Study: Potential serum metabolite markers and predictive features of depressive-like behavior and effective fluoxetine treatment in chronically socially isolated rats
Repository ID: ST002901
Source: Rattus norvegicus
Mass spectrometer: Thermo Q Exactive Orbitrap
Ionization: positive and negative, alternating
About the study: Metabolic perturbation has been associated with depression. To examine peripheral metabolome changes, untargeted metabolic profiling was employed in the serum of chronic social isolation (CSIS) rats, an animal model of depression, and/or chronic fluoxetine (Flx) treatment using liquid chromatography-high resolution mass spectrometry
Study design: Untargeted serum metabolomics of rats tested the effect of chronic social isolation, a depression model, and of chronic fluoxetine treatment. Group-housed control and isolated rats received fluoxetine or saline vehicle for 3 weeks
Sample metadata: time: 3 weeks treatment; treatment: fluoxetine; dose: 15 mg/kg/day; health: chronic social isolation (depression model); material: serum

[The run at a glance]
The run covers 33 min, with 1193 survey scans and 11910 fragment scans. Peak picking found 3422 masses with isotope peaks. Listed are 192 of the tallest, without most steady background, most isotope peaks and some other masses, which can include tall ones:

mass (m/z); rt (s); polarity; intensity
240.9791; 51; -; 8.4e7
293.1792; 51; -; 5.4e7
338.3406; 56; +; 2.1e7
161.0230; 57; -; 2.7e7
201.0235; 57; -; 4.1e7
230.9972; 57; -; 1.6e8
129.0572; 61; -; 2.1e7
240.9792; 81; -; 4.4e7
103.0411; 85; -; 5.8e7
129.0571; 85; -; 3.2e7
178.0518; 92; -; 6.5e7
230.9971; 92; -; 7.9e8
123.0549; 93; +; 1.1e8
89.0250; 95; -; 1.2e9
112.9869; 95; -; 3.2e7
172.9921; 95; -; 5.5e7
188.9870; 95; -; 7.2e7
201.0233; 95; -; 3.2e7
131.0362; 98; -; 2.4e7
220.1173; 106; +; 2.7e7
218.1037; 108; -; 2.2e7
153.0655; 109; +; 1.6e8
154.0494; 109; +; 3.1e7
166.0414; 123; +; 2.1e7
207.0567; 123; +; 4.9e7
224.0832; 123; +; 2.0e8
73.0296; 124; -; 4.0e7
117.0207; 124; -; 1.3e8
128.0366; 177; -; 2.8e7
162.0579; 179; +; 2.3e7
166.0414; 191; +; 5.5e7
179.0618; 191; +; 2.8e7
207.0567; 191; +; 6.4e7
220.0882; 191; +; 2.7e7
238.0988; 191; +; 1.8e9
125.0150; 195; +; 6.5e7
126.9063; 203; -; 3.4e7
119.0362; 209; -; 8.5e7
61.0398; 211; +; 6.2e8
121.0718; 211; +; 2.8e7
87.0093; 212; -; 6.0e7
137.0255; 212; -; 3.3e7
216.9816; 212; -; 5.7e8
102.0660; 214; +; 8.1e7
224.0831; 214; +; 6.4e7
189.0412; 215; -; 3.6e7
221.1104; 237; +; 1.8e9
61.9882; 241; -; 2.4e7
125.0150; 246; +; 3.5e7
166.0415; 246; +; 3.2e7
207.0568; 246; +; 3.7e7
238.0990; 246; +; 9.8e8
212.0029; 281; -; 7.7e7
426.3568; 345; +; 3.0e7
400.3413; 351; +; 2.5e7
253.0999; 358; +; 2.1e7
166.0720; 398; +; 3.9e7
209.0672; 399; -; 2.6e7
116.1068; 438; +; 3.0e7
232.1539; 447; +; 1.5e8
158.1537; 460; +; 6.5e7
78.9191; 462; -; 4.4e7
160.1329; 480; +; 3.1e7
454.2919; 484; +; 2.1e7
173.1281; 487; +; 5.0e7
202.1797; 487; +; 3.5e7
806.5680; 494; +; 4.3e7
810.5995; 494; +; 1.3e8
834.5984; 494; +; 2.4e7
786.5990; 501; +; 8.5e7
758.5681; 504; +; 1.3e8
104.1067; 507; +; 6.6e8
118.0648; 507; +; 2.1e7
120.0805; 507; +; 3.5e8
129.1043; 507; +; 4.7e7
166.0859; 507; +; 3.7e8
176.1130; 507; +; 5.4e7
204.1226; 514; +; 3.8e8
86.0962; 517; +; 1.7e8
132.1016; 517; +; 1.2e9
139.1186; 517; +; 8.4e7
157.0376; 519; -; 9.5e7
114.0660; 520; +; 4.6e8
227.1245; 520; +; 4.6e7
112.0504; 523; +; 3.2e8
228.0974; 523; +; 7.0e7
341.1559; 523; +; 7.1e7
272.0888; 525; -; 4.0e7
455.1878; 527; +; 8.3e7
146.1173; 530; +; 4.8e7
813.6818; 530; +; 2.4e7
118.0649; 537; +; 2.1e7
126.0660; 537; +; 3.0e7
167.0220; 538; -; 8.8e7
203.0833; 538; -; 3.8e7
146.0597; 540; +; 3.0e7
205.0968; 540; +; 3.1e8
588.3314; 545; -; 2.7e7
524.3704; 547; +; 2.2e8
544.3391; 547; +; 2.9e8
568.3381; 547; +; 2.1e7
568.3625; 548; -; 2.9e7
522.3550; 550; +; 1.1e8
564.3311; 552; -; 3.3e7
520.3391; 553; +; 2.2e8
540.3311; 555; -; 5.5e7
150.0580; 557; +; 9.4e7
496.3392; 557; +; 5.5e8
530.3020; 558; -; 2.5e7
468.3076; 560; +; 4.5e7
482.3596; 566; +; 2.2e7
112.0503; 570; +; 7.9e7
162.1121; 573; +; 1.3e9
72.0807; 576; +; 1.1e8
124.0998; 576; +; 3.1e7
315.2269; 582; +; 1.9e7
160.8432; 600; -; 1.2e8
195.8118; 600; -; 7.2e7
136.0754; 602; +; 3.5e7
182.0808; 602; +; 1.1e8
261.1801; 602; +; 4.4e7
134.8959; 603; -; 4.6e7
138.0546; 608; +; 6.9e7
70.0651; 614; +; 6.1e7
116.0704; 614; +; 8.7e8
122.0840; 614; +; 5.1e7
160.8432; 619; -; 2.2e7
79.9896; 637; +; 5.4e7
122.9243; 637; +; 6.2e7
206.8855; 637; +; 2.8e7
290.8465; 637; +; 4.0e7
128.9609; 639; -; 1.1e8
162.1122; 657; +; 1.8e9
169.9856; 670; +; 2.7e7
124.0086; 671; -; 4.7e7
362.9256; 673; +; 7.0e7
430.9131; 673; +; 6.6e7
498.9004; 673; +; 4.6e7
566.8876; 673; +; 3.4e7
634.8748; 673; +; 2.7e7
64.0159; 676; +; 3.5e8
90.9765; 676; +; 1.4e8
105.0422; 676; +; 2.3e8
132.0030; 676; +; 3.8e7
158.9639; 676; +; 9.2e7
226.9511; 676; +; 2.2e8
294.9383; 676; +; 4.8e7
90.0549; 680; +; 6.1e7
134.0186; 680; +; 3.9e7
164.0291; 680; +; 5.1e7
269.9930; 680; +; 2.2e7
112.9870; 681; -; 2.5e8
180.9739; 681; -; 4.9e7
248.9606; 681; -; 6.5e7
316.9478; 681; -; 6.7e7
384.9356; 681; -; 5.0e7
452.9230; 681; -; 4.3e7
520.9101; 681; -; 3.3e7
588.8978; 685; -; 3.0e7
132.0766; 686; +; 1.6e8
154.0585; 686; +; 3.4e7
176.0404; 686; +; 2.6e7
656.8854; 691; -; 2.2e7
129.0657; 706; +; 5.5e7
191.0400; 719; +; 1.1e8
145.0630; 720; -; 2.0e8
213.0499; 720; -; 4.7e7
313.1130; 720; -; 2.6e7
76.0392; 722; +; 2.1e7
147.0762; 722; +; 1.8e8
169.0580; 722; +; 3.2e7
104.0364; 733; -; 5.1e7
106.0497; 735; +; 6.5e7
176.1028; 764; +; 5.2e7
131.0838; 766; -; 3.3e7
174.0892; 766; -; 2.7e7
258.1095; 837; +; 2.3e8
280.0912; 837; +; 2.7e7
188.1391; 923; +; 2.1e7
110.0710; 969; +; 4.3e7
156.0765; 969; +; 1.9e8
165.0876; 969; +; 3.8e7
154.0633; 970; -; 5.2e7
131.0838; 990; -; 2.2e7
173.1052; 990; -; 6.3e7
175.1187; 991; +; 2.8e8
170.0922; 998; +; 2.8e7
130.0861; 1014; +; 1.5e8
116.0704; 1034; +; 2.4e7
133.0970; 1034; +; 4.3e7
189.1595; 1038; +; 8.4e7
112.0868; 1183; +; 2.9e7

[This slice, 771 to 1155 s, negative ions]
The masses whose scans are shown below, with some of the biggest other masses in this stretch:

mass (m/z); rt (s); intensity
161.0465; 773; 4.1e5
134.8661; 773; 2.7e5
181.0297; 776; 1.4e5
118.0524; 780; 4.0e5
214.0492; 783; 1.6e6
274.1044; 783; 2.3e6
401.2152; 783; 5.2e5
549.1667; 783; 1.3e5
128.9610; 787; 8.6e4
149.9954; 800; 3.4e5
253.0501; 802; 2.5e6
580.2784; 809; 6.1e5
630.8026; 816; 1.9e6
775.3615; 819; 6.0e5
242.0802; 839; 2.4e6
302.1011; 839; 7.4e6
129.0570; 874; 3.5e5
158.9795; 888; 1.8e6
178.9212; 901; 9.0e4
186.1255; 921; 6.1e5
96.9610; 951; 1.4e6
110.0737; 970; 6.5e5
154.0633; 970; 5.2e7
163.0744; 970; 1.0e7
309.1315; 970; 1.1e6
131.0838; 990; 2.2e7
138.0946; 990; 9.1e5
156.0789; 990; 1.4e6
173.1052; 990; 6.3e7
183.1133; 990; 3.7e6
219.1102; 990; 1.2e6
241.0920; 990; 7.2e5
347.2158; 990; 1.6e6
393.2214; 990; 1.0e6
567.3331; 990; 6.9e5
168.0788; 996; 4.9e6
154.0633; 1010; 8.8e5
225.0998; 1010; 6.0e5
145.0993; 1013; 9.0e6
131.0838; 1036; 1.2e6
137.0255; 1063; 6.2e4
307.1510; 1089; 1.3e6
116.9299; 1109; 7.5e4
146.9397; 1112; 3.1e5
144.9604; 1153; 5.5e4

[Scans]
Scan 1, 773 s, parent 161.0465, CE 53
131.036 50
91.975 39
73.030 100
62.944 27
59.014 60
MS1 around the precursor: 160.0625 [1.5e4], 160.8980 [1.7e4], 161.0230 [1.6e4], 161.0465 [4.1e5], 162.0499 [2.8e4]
Losses from the precursor: CH2O to 131.036. Tentative composition C7H5N4O-.

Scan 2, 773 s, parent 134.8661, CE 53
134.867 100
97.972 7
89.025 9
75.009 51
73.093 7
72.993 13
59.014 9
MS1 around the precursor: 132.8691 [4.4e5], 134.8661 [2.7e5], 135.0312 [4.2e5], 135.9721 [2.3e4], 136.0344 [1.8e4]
Unassigned. The spectrum may be mixed.

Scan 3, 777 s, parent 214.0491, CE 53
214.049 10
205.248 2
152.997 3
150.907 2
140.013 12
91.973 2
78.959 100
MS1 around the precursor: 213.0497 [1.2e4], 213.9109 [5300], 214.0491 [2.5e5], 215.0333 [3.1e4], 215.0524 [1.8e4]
The ion is C5H13NO6P-.

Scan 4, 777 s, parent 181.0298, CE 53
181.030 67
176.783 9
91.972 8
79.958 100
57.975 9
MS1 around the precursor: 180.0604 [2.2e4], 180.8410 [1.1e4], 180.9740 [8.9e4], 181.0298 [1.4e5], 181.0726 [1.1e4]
Likely inorganic or metal-containing ion.

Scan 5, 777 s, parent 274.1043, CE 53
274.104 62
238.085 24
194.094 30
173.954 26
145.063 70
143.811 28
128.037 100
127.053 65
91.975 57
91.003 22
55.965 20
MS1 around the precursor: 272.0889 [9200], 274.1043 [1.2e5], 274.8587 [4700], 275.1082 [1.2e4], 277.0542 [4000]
Losses from the precursor: 2 H2O to 238.085, C5H7NO3 to 145.063. Tentative composition C10H16N3O6-. This scan alone may not settle the call.

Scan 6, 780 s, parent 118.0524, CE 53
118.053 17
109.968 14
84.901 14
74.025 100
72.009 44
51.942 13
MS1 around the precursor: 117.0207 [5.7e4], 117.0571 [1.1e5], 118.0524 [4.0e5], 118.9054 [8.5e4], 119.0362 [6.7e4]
Unknown.

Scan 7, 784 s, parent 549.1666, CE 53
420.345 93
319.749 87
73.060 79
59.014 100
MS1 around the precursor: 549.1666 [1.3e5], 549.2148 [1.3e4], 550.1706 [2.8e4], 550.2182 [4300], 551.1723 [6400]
Tentative composition C19H33O18-. Some main peaks are unassigned, so the spectrum may be mixed.

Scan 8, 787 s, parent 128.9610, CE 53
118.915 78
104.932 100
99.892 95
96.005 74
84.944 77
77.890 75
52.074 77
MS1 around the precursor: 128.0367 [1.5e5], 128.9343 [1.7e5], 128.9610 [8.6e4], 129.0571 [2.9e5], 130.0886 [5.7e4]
Likely inorganic or metal-containing ion. The spectrum may be mixed.

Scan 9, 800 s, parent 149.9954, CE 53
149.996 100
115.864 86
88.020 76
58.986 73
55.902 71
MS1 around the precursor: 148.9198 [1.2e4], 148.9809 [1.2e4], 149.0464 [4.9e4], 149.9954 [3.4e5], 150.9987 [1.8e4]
Likely inorganic or metal-containing ion.

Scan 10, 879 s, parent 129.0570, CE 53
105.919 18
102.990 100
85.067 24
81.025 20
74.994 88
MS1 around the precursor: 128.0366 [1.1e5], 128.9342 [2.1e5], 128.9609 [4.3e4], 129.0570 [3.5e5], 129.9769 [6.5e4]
Losses from the precursor: CO2 to 85.067.

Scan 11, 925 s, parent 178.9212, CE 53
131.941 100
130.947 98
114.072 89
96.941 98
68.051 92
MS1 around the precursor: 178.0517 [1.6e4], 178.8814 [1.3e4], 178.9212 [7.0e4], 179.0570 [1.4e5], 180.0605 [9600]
Likely inorganic or metal-containing ion. The spectrum may be mixed.

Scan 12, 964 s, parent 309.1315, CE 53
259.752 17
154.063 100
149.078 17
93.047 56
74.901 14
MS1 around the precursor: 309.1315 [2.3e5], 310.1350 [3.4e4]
The ion is C12H17N6O4-. Likely class: Carboxylic acids and derivatives. This ion alone may not settle the call.

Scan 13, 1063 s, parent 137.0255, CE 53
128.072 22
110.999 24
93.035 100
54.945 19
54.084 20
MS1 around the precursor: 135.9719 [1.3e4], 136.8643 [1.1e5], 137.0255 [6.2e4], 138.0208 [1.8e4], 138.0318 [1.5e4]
Losses from the precursor: CO2 to 93.035. The spectrum may be mixed.

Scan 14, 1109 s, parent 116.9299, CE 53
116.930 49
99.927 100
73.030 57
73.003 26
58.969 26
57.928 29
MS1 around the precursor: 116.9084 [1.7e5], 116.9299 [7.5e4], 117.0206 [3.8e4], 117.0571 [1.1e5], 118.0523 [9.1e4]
Likely inorganic or metal-containing ion. The spectrum may be mixed.

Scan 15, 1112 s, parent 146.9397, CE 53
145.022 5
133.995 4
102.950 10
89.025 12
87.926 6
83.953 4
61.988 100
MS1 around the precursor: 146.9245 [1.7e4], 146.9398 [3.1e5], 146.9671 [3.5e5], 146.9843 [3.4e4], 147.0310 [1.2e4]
Unknown. The spectrum may be mixed.

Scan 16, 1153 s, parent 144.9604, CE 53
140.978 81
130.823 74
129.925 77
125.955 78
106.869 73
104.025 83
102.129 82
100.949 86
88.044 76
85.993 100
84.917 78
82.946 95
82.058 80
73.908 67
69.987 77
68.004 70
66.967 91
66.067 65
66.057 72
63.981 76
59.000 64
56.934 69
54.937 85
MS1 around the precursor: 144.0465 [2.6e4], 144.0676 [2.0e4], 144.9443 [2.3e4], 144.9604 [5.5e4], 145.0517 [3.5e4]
Likely inorganic or metal-containing ion. The spectrum may be mixed.

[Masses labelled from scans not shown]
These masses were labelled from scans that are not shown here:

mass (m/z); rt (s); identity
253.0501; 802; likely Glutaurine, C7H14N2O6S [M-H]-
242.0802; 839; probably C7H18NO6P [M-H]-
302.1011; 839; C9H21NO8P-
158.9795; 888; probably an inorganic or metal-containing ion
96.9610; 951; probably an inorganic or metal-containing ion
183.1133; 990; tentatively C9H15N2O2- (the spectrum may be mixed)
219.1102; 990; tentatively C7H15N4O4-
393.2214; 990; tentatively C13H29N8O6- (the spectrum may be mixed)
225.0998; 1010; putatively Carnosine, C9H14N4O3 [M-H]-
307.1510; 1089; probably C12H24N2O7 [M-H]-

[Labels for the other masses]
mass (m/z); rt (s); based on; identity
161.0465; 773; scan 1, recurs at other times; tentatively C7H5N4O- (perhaps background, or a peak's tail)
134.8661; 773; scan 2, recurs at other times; unassigned (perhaps background, or a peak's tail)
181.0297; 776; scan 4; probably an inorganic or metal-containing ion
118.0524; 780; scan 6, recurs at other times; unassigned (perhaps background, or a peak's tail)
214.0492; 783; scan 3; C5H13NO6P-
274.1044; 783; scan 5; tentatively C10H16N3O6-
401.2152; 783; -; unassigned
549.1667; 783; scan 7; tentatively C19H33O18- (the spectrum may be mixed)
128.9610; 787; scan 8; probably an inorganic or metal-containing ion
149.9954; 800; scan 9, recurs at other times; probably an inorganic or metal-containing ion (perhaps background, or a peak's tail)
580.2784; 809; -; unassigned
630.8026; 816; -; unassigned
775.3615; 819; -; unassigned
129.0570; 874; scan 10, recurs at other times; unassigned (perhaps background, or a peak's tail)
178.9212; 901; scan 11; probably an inorganic or metal-containing ion
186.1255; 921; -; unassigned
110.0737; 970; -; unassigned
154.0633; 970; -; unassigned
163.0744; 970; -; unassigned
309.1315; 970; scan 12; probably C12H17N6O4-
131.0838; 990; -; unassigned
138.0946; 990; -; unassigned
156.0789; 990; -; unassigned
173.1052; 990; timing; probably [M-H]- of the molecule that gives 219.1102 (tentatively C6H14N4O2)
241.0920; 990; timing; probably [M-H+HCOONa]- of the molecule that gives 219.1102 (tentatively C6H14N4O2)
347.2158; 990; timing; probably [2M-H]- of the molecule that gives 219.1102 (tentatively C6H14N4O2)
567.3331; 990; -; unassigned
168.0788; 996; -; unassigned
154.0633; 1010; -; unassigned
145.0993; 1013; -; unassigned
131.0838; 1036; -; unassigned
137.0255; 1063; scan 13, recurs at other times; unassigned (perhaps background, or a peak's tail)
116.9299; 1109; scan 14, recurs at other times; probably an inorganic or metal-containing ion (perhaps background, or a peak's tail)
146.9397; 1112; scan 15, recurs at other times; unassigned (perhaps background, or a peak's tail)
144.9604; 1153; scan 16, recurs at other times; probably an inorganic or metal-containing ion (perhaps background, or a peak's tail)

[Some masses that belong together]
- At 990 s, 4 masses probably come from one molecule, C6H14N4O2: 219.1102 [M+HCOO]-, 173.1052 [M-H]-, 241.0920 [M-H+HCOONa]- and 347.2158 [2M-H]-.